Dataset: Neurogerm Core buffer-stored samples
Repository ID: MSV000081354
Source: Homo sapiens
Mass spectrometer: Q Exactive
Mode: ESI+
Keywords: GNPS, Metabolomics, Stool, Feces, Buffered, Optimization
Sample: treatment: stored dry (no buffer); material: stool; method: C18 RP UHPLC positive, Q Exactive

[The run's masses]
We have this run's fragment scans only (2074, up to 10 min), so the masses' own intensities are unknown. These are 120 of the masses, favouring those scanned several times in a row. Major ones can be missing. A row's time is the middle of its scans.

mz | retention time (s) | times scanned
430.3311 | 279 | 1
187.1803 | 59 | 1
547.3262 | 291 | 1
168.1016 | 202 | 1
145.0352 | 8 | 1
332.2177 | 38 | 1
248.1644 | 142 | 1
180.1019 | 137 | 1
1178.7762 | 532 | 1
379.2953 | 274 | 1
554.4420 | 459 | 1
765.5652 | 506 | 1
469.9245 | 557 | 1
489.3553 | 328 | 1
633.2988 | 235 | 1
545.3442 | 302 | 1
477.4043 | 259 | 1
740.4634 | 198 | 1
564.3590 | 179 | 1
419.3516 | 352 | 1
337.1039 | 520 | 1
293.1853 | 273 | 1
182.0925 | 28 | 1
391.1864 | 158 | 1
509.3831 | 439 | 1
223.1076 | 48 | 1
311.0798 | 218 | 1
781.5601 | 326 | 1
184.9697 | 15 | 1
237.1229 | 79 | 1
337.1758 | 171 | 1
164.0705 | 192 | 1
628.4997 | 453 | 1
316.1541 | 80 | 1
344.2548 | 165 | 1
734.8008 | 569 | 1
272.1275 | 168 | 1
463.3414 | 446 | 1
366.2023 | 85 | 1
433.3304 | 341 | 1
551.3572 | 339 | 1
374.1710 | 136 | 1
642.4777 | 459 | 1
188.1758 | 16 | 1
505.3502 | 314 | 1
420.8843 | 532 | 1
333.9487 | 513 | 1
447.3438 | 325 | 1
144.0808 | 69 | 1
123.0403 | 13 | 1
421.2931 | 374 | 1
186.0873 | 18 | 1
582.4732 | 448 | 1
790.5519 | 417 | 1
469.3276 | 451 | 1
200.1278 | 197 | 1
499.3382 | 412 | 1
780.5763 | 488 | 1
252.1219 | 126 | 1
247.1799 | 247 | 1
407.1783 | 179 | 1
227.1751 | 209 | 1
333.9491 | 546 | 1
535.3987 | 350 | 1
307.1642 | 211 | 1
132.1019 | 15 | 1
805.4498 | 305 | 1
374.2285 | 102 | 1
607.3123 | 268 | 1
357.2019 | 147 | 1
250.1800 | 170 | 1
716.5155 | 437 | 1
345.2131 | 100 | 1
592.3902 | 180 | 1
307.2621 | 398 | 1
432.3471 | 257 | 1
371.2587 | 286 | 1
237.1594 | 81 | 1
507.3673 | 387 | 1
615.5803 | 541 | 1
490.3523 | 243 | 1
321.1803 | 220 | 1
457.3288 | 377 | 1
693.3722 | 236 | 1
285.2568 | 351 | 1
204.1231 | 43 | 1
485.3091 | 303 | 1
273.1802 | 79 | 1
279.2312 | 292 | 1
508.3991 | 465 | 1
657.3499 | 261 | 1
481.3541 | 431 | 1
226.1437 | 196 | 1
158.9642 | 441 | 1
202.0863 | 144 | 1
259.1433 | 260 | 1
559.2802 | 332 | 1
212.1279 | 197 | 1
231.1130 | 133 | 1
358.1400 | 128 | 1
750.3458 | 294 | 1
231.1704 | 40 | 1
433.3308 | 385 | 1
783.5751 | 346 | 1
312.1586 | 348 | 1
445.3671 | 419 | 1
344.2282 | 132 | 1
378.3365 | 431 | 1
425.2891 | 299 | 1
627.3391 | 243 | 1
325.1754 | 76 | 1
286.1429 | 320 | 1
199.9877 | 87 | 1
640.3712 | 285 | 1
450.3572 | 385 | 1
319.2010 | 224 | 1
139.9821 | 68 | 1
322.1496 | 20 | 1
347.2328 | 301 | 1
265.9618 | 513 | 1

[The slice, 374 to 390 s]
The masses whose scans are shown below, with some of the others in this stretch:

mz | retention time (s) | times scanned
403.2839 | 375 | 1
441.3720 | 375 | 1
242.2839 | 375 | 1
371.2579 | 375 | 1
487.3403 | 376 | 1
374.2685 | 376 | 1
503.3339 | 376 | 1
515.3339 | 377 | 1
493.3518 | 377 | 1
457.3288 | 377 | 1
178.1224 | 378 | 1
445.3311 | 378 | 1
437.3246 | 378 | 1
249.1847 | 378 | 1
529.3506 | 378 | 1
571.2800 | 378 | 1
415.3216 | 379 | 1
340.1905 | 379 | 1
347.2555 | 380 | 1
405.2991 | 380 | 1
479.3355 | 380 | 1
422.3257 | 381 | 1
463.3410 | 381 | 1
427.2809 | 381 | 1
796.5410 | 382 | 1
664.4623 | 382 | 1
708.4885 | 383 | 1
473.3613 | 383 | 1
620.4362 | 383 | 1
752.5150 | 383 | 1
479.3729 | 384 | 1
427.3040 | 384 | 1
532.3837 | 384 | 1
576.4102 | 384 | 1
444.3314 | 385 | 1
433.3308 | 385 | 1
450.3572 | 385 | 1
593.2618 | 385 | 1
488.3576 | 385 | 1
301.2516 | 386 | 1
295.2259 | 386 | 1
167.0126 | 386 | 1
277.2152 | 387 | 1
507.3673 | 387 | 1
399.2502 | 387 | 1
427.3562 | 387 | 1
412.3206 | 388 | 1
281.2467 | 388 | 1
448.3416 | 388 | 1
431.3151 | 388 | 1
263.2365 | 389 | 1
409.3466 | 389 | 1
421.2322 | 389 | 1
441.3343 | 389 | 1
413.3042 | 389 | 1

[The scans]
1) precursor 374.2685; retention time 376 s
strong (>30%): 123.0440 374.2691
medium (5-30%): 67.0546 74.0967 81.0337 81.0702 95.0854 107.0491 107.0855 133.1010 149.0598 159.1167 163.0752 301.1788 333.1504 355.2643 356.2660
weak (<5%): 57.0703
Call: Ion C23H36NO3+, likely [M+H]+ of C23H35NO3; structure open. Confidence 0.95. Likely class: Phenols.
Possible structures for C23H35NO3 [M+H]+ (probability):
  CC(C)CNC(=O)C=CC=CCCCCCCCCc1ccc(O)c(O)c1 (in silico) 0.20
  not listed 0.80

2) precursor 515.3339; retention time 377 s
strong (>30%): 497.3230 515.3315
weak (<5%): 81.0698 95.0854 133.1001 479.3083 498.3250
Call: Ion C29H48NaO6+, likely [M+Na]+ of C29H48O6; structure open. Confidence 0.94.

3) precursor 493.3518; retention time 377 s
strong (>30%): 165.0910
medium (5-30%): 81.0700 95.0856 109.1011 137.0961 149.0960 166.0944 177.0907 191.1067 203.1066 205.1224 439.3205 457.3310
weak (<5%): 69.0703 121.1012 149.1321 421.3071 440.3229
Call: Appears at about the same time as scan 2, and the two masses fit one molecule, C29H48O6, as [M+Na]+ there and [M+H]+ here. So this ion is probably C29H49O6+.

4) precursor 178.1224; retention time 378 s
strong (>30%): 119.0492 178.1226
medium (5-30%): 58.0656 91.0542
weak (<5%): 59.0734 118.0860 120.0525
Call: The ion is C11H16NO+. Confidence 1.00. Likely class: Benzene and substituted derivatives.
Possible structures for C11H16NO [M]+ (probability):
  (3-formylphenyl)methyl-trimethylazanium, C[N+](C)(C)Cc1cccc(C=O)c1 0.34
  (2-formylphenyl)methyl-trimethylazanium, C[N+](C)(C)Cc1ccccc1C=O 0.27
  trimethyl(phenacyl)azanium, C[N+](C)(C)CC(=O)c1ccccc1 0.16
  (4-formylphenyl)methyl-trimethylazanium, C[N+](C)(C)Cc1ccc(C=O)cc1 0.04
  not listed 0.19

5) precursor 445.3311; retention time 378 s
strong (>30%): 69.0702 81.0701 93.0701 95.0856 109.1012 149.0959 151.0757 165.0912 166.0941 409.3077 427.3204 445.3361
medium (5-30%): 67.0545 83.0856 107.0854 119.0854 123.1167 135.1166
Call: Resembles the [M+H]+ spectrum of Ergosterol peroxide (CC(C)C(C)C=CC(C)C1CCC2C1(C)CCC1C23C=CC2(CC(O)CCC12C)OO3, m/z 429.3363); the precursor differs by +O. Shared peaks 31, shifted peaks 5. Formula C28H44O4, [M+H]+. Treat the relationship as a lead only.

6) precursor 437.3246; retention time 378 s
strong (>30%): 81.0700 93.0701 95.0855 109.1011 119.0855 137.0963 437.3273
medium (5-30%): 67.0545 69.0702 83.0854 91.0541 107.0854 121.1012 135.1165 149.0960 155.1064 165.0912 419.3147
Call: The ion is C26H45O5+. Confidence 0.99.

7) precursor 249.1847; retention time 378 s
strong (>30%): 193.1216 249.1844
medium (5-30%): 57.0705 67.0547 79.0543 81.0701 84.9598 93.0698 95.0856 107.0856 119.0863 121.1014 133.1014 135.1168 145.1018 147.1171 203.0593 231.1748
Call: The ion is C16H25O2+. Possibly formed in the source. Confidence 0.95.

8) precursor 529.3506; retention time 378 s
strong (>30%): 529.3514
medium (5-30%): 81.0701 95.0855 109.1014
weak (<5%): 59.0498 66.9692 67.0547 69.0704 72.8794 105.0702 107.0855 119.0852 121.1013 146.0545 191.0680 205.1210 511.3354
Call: Small ions: 119.0852 C9H11+, 109.1014 C8H13+, 95.0855 C7H11+, 81.0701 C6H9+, 67.0547 C5H7+. No confident formula. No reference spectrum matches.

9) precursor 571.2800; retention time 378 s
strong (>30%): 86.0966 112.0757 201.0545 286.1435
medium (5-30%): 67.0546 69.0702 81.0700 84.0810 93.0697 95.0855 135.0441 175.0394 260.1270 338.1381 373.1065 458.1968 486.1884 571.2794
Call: Ion C34H39N2O6+, likely [M+H]+ of C34H38N2O6; structure open. Confidence 0.96.
Possible structures for C34H38N2O6 [M+H]+ (probability):
  O=C(C1C=CC(c2ccc3c(c2)OCO3)C(C(=O)N2CCCCC2)C1C=Cc1ccc2c(c1)OCO2)N1CCCCC1 0.18
  Pipercyclobutanamide A(rel), O=C(C=CC1C(C=Cc2ccc3c(c2)OCO3)C(C(=O)N2CCCCC2)C1c1ccc2c(c1)OCO2)N1CCCCC1 0.09
  O=C(C1C=CC(c2ccc3c(c2)OCO3)C(C=Cc2ccc3c(c2)OCO3)C1C(=O)N1CCCCC1)N1CCCCC1 0.09
  O=C(C=CC1C(c2ccc3c(c2)OCO3)C=CC(C(=O)N2CCCCC2)C1c1ccc2c(c1)OCO2)N1CCCCC1 0.08
  O=C(C=CC1C(c2ccc3c(c2)OCO3)C(C=CC(=O)N2CCCCC2)C1c1ccc2c(c1)OCO2)N1CCCCC1 0.03
  not listed 0.53

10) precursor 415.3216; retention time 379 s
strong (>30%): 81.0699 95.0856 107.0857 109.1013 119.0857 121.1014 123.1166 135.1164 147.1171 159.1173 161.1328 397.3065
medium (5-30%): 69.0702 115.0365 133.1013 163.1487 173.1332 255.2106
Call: Small ions: 159.1173 C12H15+, 109.1013 C8H13+, 107.0857 C8H11+, 95.0856 C7H11+, 81.0699 C6H9+. No confident formula. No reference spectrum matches.

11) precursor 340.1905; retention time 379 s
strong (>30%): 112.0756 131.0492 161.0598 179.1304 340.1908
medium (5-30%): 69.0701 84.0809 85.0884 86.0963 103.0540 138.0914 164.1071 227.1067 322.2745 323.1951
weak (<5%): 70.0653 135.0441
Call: The ion is C21H26NO3+. Confidence 0.99. Likely class: Benzodioxoles.

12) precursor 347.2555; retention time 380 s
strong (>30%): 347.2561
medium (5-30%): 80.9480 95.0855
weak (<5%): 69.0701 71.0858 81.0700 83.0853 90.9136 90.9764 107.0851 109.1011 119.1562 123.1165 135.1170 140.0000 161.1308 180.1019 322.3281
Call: Tentative composition C20H36NaO3+. Another ion of the same compound would help confirm this. Confidence 0.74.

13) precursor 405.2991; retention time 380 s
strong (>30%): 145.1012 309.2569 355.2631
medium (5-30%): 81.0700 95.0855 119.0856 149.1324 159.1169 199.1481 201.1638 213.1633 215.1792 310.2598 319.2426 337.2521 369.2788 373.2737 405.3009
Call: methyl (3alpha)-3-hydroxy-12-oxocholan-24-oate, C25H40O4, [M+H]+, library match (level 2). SMILES COC(=O)CCC(C)C1CCC2C3CCC4CC(O)CCC4(C)C3CC(=O)C12C

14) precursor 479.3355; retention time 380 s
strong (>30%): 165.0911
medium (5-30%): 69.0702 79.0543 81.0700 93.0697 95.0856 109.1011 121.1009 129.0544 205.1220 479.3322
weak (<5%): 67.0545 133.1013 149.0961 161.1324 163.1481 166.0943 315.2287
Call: Ion C28H47O6+, likely [M+H]+ of C28H46O6; structure open. Confidence 0.80.

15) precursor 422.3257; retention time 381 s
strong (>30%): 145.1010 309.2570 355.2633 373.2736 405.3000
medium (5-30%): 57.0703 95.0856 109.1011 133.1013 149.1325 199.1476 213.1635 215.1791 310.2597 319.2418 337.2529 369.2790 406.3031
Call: Elutes with scan 13, and the two masses fit one molecule, C25H40O4, as [M+H]+ there and [M+NH4]+ here. So this ion is probably C25H44NO4+.

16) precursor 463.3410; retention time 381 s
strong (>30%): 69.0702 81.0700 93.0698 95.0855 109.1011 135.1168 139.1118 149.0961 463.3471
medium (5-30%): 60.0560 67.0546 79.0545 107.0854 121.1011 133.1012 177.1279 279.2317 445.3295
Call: The ion is C28H47O5+. Confidence 0.95.

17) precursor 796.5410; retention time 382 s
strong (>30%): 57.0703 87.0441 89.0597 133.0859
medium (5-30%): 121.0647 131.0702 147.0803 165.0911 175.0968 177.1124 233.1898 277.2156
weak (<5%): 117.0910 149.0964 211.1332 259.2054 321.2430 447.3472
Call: Ion C40H78NO14+, likely [M+NH4]+ of C40H74O14; structure open. Confidence 0.98.
Possible structures for C40H74O14 [M+NH4]+ (probability):
  Triton X-100.13, CC(C)(C)CC(C)(C)c1ccc(OCCOCCOCCOCCOCCOCCOCCOCCOCCOCCOCCOCCOCCO)cc1 0.48
  CCCCCCCCc1ccc(OCCOCCOCCOCCOCCOCCOCCOCCOCCOCCOCCOCCOCCO)cc1 0.15
  not listed 0.37

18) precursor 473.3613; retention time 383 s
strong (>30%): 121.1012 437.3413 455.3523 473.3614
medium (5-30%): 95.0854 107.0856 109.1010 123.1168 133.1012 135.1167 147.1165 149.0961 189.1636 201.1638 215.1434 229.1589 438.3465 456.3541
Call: The ion is C30H49O4+. Confidence 1.00. Likely class: Prenol lipids.

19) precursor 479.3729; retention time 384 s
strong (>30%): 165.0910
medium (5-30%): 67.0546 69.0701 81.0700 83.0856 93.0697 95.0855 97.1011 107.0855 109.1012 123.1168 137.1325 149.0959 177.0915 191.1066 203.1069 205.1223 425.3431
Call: The ion is C29H51O5+. Confidence 0.99.

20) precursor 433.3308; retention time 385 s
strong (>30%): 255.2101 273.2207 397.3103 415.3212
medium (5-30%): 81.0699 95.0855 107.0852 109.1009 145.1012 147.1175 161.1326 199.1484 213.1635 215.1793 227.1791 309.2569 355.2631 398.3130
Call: The ion is C27H45O4+. Confidence 1.00. Likely class: Steroids and steroid derivatives.

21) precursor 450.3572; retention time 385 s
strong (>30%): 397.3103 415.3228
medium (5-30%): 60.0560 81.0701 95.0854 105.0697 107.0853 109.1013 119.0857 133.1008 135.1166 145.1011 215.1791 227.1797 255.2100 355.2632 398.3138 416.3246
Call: Ion C27H48NO4+, likely [M+NH4]+ of C27H44O4; structure open. Confidence 0.87.
Possible structures for C27H44O4 [M+NH4]+ (probability):
  3beta,7alpha-Dihydroxy-5-cholestenoate, CC(CCCC(C)C1CCC2C3C(O)C=C4CC(O)CCC4(C)C3CCC12C)C(=O)O 0.17
  CC(CCCC(C)C1CCC2C3=CCC4CC(O)CCC4(C)C3CC(O)C21C)C(=O)O (in silico) 0.03
  not listed 0.80

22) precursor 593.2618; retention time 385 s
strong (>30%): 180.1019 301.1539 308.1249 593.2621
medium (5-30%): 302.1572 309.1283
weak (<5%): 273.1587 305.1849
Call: Tentative composition C34H38N2NaO6+. Confidence 0.54.

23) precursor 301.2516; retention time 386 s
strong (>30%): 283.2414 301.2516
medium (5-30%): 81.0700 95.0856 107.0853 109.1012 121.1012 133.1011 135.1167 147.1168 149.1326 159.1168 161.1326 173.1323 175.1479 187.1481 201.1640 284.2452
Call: The ion is C21H33O+. Confidence 1.00. Likely class: Steroids and steroid derivatives.

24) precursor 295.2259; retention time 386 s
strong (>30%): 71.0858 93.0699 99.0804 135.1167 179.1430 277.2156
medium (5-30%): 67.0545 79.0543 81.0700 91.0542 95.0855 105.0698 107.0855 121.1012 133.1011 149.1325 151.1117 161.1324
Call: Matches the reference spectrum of FA 18:3;O: C18H30O3, ion [M+H]+. Only the carbons, unsaturation and extra oxygens of the chain are known. (fatty acid)

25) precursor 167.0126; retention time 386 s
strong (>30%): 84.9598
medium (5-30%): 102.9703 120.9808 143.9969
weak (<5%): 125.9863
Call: Reads as inorganic or metal-containing ion. Confidence 0.80.

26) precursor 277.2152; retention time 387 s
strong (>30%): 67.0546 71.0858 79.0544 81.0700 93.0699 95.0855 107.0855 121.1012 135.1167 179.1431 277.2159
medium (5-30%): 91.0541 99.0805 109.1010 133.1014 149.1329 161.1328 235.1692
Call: Comes out with scan 24, and the two masses fit one molecule, C18H30O3, as [M+H]+ there and [M+H-H2O]+ here. That would make the ion C18H29O2+.

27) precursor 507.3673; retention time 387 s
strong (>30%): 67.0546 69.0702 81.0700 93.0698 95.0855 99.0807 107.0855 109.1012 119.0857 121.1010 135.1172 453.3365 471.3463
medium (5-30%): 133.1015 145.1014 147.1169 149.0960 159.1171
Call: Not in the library, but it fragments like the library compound (CC(C(O)C=CC(C)(C)O)C1CCC2(C)C3C(=O)C=C4C(CCC(O)C4(C)C)C3(C)CCC12C) offset by +34.0055 = +H2O2. (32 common, 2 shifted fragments) That gives C30H50O6 ([M+H]+). Likely change: two hydroxyls across a double bond. The link is tentative.

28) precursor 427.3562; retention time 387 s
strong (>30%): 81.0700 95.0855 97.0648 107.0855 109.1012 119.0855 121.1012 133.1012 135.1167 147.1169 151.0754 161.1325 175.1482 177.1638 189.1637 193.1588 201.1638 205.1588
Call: The ion is C29H47O2+. Confidence 1.00.

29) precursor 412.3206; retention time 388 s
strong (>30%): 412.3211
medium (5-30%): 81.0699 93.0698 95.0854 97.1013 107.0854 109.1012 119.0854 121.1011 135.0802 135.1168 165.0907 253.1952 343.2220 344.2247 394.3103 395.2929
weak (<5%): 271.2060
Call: The ion is C27H42NO2+. Confidence 0.92.

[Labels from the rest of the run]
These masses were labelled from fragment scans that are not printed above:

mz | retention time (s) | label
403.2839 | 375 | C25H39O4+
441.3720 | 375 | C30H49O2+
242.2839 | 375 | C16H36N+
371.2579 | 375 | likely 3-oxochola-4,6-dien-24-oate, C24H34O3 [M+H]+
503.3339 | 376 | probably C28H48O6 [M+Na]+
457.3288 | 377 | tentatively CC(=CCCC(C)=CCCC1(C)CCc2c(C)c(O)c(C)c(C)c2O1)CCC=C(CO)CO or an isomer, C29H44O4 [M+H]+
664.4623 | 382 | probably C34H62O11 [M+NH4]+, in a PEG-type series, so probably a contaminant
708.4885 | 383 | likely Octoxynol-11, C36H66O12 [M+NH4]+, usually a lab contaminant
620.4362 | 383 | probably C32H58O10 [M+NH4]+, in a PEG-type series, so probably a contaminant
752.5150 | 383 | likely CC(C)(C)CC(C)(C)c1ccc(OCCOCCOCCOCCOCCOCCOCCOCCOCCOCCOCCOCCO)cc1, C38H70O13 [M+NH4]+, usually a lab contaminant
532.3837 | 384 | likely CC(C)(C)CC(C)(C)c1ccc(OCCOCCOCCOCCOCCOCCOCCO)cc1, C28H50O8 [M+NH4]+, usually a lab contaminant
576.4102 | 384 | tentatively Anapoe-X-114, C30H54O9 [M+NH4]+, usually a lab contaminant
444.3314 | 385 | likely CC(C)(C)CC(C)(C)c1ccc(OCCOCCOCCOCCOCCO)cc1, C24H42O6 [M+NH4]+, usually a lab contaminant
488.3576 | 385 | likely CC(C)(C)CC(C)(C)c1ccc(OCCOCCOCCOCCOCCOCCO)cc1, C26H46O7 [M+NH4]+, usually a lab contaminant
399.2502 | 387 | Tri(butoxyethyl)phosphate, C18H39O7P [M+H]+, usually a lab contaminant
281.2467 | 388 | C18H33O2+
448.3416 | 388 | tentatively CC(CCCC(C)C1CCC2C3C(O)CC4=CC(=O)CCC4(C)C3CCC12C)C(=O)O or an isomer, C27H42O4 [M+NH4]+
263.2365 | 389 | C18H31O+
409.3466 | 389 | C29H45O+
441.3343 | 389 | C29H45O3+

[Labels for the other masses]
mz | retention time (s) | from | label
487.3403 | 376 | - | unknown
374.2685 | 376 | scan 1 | probably C23H35NO3 [M+H]+
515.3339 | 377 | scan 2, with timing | probably [M+Na]+ of the molecule that gives 493.3518 (C29H48O6)
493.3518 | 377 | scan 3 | probably C29H48O6 [M+H]+
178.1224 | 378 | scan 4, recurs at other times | C11H16NO+ (perhaps background, or a peak's tail)
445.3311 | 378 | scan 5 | probably C28H44O4 [M+H]+
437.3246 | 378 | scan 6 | C26H45O5+
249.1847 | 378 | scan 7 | probably C16H25O2+
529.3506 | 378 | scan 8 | unknown
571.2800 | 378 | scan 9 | probably C34H38N2O6 [M+H]+
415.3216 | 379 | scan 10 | unknown
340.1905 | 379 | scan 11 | C21H26NO3+
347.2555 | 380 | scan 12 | tentatively C20H36NaO3+
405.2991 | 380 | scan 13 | putatively methyl (3alpha)-3-hydroxy-12-oxocholan-24-oate, C25H40O4 [M+H]+
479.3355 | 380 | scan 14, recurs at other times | probably C28H46O6 [M+H]+ (perhaps background, or a peak's tail)
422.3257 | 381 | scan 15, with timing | probably [M+NH4]+ of the molecule that gives 405.2991 (C25H40O4)
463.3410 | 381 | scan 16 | C28H47O5+
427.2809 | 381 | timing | probably [M+Na]+ of the molecule that gives 405.2991 (C25H40O4)
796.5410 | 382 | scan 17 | probably C40H74O14 [M+NH4]+, in a PEG-type series, so probably a contaminant
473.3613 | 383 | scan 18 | C30H49O4+
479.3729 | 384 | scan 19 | C29H51O5+
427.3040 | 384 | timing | probably [M+H]+ of the molecule that gives 444.3314 (likely CC(C)(C)CC(C)(C)c1ccc(OCCOCCOCCOCCOCCO)cc1), usually a lab contaminant
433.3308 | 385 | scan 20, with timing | probably [M+H]+ of the molecule that gives 450.3572 (C27H44O4)
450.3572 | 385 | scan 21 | probably C27H44O4 [M+NH4]+
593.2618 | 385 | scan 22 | tentatively C34H38N2NaO6+
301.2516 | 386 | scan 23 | C21H33O+
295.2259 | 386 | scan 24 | putatively FA 18:3;O, C18H30O3 [M+H]+
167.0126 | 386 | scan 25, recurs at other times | probably an inorganic or metal-containing ion (perhaps background, or a peak's tail)
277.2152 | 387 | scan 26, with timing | probably [M+H-H2O]+ of the molecule that gives 295.2259 (putatively FA 18:3;O)
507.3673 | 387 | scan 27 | probably C30H50O6 [M+H]+
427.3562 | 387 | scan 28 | C29H47O2+
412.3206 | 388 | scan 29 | C27H42NO2+
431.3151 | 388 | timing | probably [M+H]+ of the molecule that gives 448.3416 (C27H42O4)
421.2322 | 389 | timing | probably [M+Na]+ of the molecule that gives 399.2502 (Tri(butoxyethyl)phosphate), usually a lab contaminant
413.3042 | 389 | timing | probably [M+H-H2O]+ of the molecule that gives 448.3416 (C27H42O4)

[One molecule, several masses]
- At 377 s, 2 masses probably come from one molecule, C29H48O6: 493.3518 [M+H]+ and 515.3339 [M+Na]+.
- At 380 s, 3 masses probably come from one molecule, putatively methyl (3alpha)-3-hydroxy-12-oxocholan-24-oate (C25H40O4): 405.2991 [M+H]+, 427.2809 [M+Na]+ and 422.3257 [M+NH4]+.
- At 385 s, 2 masses probably come from one molecule, likely CC(C)(C)CC(C)(C)c1ccc(OCCOCCOCCOCCOCCO)cc1 (C24H42O6), usually a lab contaminant: 444.3314 [M+NH4]+ and 427.3040 [M+H]+.
- At 385 s, 2 masses probably come from one molecule, C27H44O4: 450.3572 [M+NH4]+ and 433.3308 [M+H]+.
- At 386 s, 2 masses probably come from one molecule, putatively FA 18:3;O (C18H30O3): 295.2259 [M+H]+ and 277.2152 [M+H-H2O]+.
- At 387 s, 2 masses probably come from one molecule, Tri(butoxyethyl)phosphate (C18H39O7P), usually a lab contaminant: 399.2502 [M+H]+ and 421.2322 [M+Na]+.
- At 388 s, 3 masses probably come from one molecule, tentatively CC(CCCC(C)C1CCC2C3C(O)CC4=CC(=O)CCC4(C)C3CCC12C)C(=O)O or an isomer (C27H42O4): 448.3416 [M+NH4]+, 431.3151 [M+H]+ and 413.3042 [M+H-H2O]+.